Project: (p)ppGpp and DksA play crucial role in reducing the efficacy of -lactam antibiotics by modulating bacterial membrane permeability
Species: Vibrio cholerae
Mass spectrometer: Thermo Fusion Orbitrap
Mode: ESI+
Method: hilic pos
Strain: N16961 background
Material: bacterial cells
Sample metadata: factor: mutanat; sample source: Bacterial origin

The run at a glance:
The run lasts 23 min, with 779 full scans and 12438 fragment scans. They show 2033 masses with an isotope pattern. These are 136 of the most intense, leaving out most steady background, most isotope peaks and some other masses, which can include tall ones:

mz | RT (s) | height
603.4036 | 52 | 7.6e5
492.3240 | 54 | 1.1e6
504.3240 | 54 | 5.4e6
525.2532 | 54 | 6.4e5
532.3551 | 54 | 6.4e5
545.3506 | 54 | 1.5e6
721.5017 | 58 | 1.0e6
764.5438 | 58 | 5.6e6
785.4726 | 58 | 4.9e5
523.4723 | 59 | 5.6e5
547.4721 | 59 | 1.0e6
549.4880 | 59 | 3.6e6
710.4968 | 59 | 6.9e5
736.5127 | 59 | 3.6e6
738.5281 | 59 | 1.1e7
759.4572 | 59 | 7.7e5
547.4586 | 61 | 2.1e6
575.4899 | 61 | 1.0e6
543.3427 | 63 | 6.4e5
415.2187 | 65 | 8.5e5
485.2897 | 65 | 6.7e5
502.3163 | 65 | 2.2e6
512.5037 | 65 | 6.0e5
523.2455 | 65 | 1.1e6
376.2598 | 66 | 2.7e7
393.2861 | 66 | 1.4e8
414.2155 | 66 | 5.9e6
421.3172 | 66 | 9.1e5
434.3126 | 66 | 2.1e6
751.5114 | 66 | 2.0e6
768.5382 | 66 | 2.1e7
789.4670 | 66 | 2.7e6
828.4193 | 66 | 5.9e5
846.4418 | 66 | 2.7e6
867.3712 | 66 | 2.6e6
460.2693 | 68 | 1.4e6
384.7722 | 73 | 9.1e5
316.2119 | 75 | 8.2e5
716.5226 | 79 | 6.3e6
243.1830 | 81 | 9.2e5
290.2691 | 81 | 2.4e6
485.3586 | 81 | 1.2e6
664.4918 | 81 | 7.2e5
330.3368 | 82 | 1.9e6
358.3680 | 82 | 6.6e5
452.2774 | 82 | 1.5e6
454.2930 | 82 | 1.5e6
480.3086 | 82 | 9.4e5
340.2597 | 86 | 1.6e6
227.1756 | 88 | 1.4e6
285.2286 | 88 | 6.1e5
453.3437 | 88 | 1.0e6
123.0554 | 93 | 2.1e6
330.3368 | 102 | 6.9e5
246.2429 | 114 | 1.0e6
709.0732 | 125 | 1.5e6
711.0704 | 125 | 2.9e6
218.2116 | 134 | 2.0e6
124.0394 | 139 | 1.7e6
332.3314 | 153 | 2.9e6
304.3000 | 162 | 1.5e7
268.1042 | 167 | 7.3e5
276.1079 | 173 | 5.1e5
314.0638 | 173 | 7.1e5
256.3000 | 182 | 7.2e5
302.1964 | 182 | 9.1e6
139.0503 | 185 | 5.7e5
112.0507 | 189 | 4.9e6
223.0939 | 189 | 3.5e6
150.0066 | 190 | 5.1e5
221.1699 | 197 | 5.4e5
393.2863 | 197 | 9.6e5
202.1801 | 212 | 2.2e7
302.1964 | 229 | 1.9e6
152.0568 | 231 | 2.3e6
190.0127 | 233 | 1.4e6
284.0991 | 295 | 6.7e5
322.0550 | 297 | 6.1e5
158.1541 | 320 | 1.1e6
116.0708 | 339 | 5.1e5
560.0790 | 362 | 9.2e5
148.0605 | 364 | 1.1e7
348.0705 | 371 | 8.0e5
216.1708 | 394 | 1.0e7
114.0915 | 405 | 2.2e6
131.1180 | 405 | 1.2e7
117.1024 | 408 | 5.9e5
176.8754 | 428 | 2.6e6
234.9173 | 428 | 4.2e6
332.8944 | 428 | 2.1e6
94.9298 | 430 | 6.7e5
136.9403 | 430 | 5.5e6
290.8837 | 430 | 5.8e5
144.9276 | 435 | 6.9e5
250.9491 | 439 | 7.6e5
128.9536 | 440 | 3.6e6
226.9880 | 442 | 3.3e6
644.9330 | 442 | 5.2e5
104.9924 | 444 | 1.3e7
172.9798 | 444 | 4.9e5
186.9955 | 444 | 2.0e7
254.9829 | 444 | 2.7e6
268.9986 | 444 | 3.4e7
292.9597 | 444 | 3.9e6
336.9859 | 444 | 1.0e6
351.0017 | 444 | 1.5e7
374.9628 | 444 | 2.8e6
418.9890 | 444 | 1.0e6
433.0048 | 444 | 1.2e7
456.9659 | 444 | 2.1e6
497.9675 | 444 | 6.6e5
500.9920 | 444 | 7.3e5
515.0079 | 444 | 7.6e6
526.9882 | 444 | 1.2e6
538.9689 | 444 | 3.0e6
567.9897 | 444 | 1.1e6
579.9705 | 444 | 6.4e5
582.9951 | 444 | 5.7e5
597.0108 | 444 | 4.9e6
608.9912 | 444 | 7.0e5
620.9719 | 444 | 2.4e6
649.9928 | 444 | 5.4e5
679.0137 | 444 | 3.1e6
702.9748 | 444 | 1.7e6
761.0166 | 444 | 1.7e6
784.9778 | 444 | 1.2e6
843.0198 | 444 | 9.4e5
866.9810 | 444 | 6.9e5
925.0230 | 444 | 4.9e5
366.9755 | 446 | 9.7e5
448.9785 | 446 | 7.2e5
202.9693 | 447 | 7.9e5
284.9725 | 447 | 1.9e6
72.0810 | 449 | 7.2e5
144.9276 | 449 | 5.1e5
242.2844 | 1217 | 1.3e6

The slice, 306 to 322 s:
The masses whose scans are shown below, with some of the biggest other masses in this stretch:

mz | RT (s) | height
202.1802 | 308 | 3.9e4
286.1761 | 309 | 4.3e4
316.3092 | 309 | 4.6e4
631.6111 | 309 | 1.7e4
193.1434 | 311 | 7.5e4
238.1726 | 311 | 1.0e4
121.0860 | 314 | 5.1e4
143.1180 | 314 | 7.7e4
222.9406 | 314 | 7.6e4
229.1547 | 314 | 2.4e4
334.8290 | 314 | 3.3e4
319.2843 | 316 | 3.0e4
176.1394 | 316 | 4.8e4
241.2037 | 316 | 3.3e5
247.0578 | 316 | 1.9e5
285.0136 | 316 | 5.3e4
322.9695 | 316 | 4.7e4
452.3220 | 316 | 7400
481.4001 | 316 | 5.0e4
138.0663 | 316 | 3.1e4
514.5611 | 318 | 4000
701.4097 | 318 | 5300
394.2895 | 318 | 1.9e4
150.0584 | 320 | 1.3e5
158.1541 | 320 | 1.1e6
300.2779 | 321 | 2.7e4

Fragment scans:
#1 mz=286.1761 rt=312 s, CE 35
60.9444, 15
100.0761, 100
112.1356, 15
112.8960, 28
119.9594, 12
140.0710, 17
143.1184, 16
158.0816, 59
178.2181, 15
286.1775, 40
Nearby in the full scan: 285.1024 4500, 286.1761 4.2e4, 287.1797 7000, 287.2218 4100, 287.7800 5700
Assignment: Candidate ion formulas, none certain: C13H24N3O4+ 0.64. The first would be C13H23N3O4 as [M+H]+. If C13H24N3O4+: assigned product ions: 158.0816 C7H12NO3+, 143.1184 C7H15N2O+, 140.0710 C7H10NO2+, 100.0761 C5H10NO+. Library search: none.

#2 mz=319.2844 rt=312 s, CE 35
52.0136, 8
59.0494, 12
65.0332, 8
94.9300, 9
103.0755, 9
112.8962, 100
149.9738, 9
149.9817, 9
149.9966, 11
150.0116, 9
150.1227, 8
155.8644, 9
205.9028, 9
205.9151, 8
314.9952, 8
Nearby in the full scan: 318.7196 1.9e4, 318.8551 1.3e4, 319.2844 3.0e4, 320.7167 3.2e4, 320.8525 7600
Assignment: No confident formula. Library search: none. The spectrum may be mixed.

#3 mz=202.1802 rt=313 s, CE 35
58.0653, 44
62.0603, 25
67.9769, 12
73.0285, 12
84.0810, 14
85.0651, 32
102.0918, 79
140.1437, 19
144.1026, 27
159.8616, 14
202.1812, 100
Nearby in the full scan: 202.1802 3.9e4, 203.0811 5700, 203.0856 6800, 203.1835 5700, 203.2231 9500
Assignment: [M+H]+ of C11H23NO2; best candidate, uncertain: 4-Hydroxy-1-(2-hydroxyethyl)-2,2,6,6-tetramethylpiperidine, CC1(C)CC(O)CC(C)(C)N1CCO.
Candidates for C11H23NO2 [M+H]+, with the chance of each: 4-Hydroxy-1-(2-hydroxyethyl)-2,2,6,6-tetramethylpiperidine, CC1(C)CC(O)CC(C)(C)N1CCO 0.55 | 1-(1-hydroxyethyl)-2,2,6,6-tetramethylpiperidin-4-ol, CC(O)N1C(C)(C)CC(O)CC1(C)C 0.05 | other 0.40
Peak formulas, by exact mass: 58.0653 = C3H8N+ | 62.0603 = C2H8NO+ | 73.0285 = C3H5O2+ | 84.0810 = C5H10N+ | 85.0651 = C5H9O+ | 102.0918 = C5H12NO+ | 140.1437 = C9H18N+ (C2H6O2 lost) | 144.1026 = C7H14NO2+ (C4H10 lost) | 202.1812 = C11H24NO2+ (precursor)

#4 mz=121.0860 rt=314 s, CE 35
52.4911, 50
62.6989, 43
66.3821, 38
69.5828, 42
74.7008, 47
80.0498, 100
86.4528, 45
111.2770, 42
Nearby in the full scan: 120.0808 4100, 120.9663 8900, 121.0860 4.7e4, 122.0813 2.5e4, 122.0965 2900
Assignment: Ion formula C5H13O3+; adduct and structure open. A better scan would help confirm this. Much of the strong signal is not assigned to this ion.

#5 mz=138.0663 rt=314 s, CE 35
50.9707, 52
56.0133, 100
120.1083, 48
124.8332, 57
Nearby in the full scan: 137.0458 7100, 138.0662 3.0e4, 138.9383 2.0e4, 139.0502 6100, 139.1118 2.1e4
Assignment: Ion formula C6H8N3O+; adduct and structure open. Much of the strong signal is not assigned to this ion.

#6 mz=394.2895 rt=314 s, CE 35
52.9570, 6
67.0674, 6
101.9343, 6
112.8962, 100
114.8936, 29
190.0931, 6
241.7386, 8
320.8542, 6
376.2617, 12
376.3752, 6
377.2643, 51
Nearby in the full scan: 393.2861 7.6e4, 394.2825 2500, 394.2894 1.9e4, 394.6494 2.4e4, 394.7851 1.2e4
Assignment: Best ion formula, uncertain: C21H37N4O3+. The selected precursor is its M+1 isotope peak. The spectrum may be mixed.

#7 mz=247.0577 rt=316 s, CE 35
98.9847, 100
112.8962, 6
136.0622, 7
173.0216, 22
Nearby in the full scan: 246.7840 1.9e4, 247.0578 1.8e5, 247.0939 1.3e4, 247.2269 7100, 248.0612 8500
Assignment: Likely glycero-3-phospho-(1'-glycerol), O=P(O)(OCC(O)CO)OCC(O)CO (C6H15O8P, [M+H]+).
Candidates for C6H15O8P [M+H]+, with the chance of each: glycero-3-phospho-(1'-glycerol), O=P(O)(OCC(O)CO)OCC(O)CO 0.72 | O=P(O)(OCC(O)CO)OC(CO)CO 0.04 | other 0.24
Peak formulas, by exact mass: 98.9847 = H4O4P+ | 173.0216 = C3H10O6P+ (C3H6O2 lost)

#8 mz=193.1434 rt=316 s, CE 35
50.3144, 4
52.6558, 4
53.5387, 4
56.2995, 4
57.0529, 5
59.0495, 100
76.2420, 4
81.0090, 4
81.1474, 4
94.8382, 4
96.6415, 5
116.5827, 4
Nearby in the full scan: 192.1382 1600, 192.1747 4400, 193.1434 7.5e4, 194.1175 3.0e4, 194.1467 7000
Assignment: Ion formula C9H21O4+; adduct and structure open.
Peak formulas, by exact mass: 59.0495 = C3H7O+

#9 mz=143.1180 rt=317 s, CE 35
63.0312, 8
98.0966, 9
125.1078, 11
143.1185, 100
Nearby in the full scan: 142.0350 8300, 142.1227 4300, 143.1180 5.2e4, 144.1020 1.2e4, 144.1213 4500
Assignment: Ion formula C7H15N2O+; adduct and structure open.
Peak formulas, by exact mass: 98.0966 = C6H12N+ (CH3NO lost) | 125.1078 = C7H13N2+ (H2O lost) | 143.1185 = C7H15N2O+ (precursor)

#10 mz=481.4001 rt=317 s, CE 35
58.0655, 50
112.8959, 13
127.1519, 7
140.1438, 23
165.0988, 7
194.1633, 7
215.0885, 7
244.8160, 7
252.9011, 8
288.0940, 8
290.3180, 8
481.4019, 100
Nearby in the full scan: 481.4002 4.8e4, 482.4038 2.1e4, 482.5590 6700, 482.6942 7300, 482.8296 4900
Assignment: Likely formula C28H52N2O4 ([M+H]+, ion C28H53N2O4+). A better scan would help confirm this.
Candidates for C28H52N2O4 [M+H]+, with the chance of each: Bis(2,2,6,6-tetramethyl-4-piperidyl)sebacate, CC1(C)CC(OC(=O)CCCCCCCCC(=O)OC2CC(C)(C)NC(C)(C)C2)CC(C)(C)N1 0.19 | CC1(C)CC(OC(=O)C(CCCCCCCC(=O)O)C2CC(C)(C)NC(C)(C)C2)CC(C)(C)N1 0.05 | CCCCCCCC(C(=O)OC1CC(C)(C)NC(C)(C)C1)C(=O)OC1CC(C)(C)NC(C)(C)C1 0.04 | other 0.72
Peak formulas, by exact mass: 58.0655 = C3H8N+ | 140.1438 = C9H18N+ | 481.4019 = C28H53N2O4+ (precursor)

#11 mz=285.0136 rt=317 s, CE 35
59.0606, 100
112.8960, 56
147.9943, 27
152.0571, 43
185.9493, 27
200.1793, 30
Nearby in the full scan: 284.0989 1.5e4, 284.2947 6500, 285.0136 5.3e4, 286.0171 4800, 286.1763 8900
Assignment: Comes out with scan 7, and together they fit one molecule, C6H15O8P, as [M+H]+ there and [M+K]+ here. The ion is then C6H15KO8P+.

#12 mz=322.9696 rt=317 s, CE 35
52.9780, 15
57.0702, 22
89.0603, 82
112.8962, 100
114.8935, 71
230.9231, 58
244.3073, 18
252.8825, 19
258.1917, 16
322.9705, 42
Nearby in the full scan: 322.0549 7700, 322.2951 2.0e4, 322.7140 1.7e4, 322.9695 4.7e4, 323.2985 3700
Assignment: Reads as inorganic or metal-containing ion.

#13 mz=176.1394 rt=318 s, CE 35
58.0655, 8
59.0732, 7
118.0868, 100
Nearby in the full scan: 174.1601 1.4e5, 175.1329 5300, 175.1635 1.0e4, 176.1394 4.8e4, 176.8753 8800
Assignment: Best ion formula, uncertain: C7H18N3O2+.
Peak formulas, by exact mass: 58.0655 = C3H8N+ | 118.0868 = C5H12NO2+ (C2H6N2 lost)

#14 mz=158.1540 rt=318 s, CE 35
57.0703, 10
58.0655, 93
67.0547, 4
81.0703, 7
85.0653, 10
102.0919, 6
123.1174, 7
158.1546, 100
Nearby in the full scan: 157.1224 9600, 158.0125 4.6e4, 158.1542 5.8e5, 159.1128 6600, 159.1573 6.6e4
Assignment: Likely 2,2,6,6-Tetramethyl-4-piperidinol, CC1(C)CC(O)CC(C)(C)N1 (C9H19NO, [M+H]+).
Candidates for C9H19NO [M+H]+, with the chance of each: 2,2,6,6-Tetramethyl-4-piperidinol, CC1(C)CC(O)CC(C)(C)N1 0.76 | other 0.24
Peak formulas, by exact mass: 57.0703 = C4H9+ | 58.0655 = C3H8N+ | 67.0547 = C5H7+ | 81.0703 = C6H9+ | 85.0653 = C5H9O+ (C4H11N lost) | 102.0919 = C5H12NO+ (C4H8 lost) | 123.1174 = C9H15+ (H2O + NH3 lost) | 158.1546 = C9H20NO+ (precursor)

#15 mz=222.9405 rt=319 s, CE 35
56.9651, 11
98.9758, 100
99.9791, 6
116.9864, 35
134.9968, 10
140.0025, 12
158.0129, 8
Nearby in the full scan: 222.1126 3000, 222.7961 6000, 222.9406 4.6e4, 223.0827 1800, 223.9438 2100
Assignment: Reads as inorganic or metal-containing ion.

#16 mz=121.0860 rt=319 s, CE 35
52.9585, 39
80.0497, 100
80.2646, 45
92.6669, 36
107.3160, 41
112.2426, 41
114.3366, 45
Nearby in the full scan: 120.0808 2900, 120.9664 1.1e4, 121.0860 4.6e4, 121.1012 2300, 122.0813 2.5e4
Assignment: Ion formula C5H13O3+; adduct and structure open. A better scan would help confirm this. Much of the strong signal is not assigned to this ion.

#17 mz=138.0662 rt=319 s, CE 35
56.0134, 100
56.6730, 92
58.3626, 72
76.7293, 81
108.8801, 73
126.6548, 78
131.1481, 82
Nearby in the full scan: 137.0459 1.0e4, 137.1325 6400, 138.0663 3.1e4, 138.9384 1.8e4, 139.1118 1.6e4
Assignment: Ion formula C6H8N3O+; adduct and structure open. Much of the strong signal is not assigned to this ion.

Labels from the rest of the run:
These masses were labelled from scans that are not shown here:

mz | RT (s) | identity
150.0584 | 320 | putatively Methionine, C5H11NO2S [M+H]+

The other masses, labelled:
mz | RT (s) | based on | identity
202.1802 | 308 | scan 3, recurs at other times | tentatively 4-Hydroxy-1-(2-hydroxyethyl)-2,2,6,6-tetramethylpiperidine, C11H23NO2 [M+H]+, usually a lab contaminant (perhaps background, or a peak's tail)
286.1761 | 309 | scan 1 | unknown
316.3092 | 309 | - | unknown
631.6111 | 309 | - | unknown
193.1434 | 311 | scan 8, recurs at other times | C9H21O4+ (perhaps background, or a peak's tail)
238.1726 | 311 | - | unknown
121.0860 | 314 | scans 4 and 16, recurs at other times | probably C5H13O3+ (the spectrum may be mixed) (perhaps background, or a peak's tail)
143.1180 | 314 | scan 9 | C7H15N2O+
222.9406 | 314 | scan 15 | probably an inorganic or metal-containing ion
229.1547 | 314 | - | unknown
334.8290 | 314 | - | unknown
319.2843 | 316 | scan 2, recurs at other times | unknown (perhaps background, or a peak's tail)
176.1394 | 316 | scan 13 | tentatively C7H18N3O2+
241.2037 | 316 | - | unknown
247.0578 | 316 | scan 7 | likely glycero-3-phospho-(1'-glycerol), C6H15O8P [M+H]+
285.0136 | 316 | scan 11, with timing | probably [M+K]+ of the molecule that gives 247.0578 (likely glycero-3-phospho-(1'-glycerol))
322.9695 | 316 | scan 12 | probably an inorganic or metal-containing ion
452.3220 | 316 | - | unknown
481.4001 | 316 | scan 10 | probably C28H52N2O4 [M+H]+
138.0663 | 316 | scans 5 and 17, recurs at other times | probably C6H8N3O+ (the spectrum may be mixed) (perhaps background, or a peak's tail)
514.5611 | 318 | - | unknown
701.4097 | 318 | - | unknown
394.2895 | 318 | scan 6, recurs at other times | perhaps an isotope peak of C21H37N4O3+ (perhaps background, or a peak's tail)
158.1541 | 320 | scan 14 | likely 2,2,6,6-Tetramethyl-4-piperidinol, C9H19NO [M+H]+, usually a lab contaminant
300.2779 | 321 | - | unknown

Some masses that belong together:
- At 316 s, 2 masses probably come from one molecule, likely glycero-3-phospho-(1'-glycerol) (C6H15O8P): 247.0578 [M+H]+ and 285.0136 [M+K]+.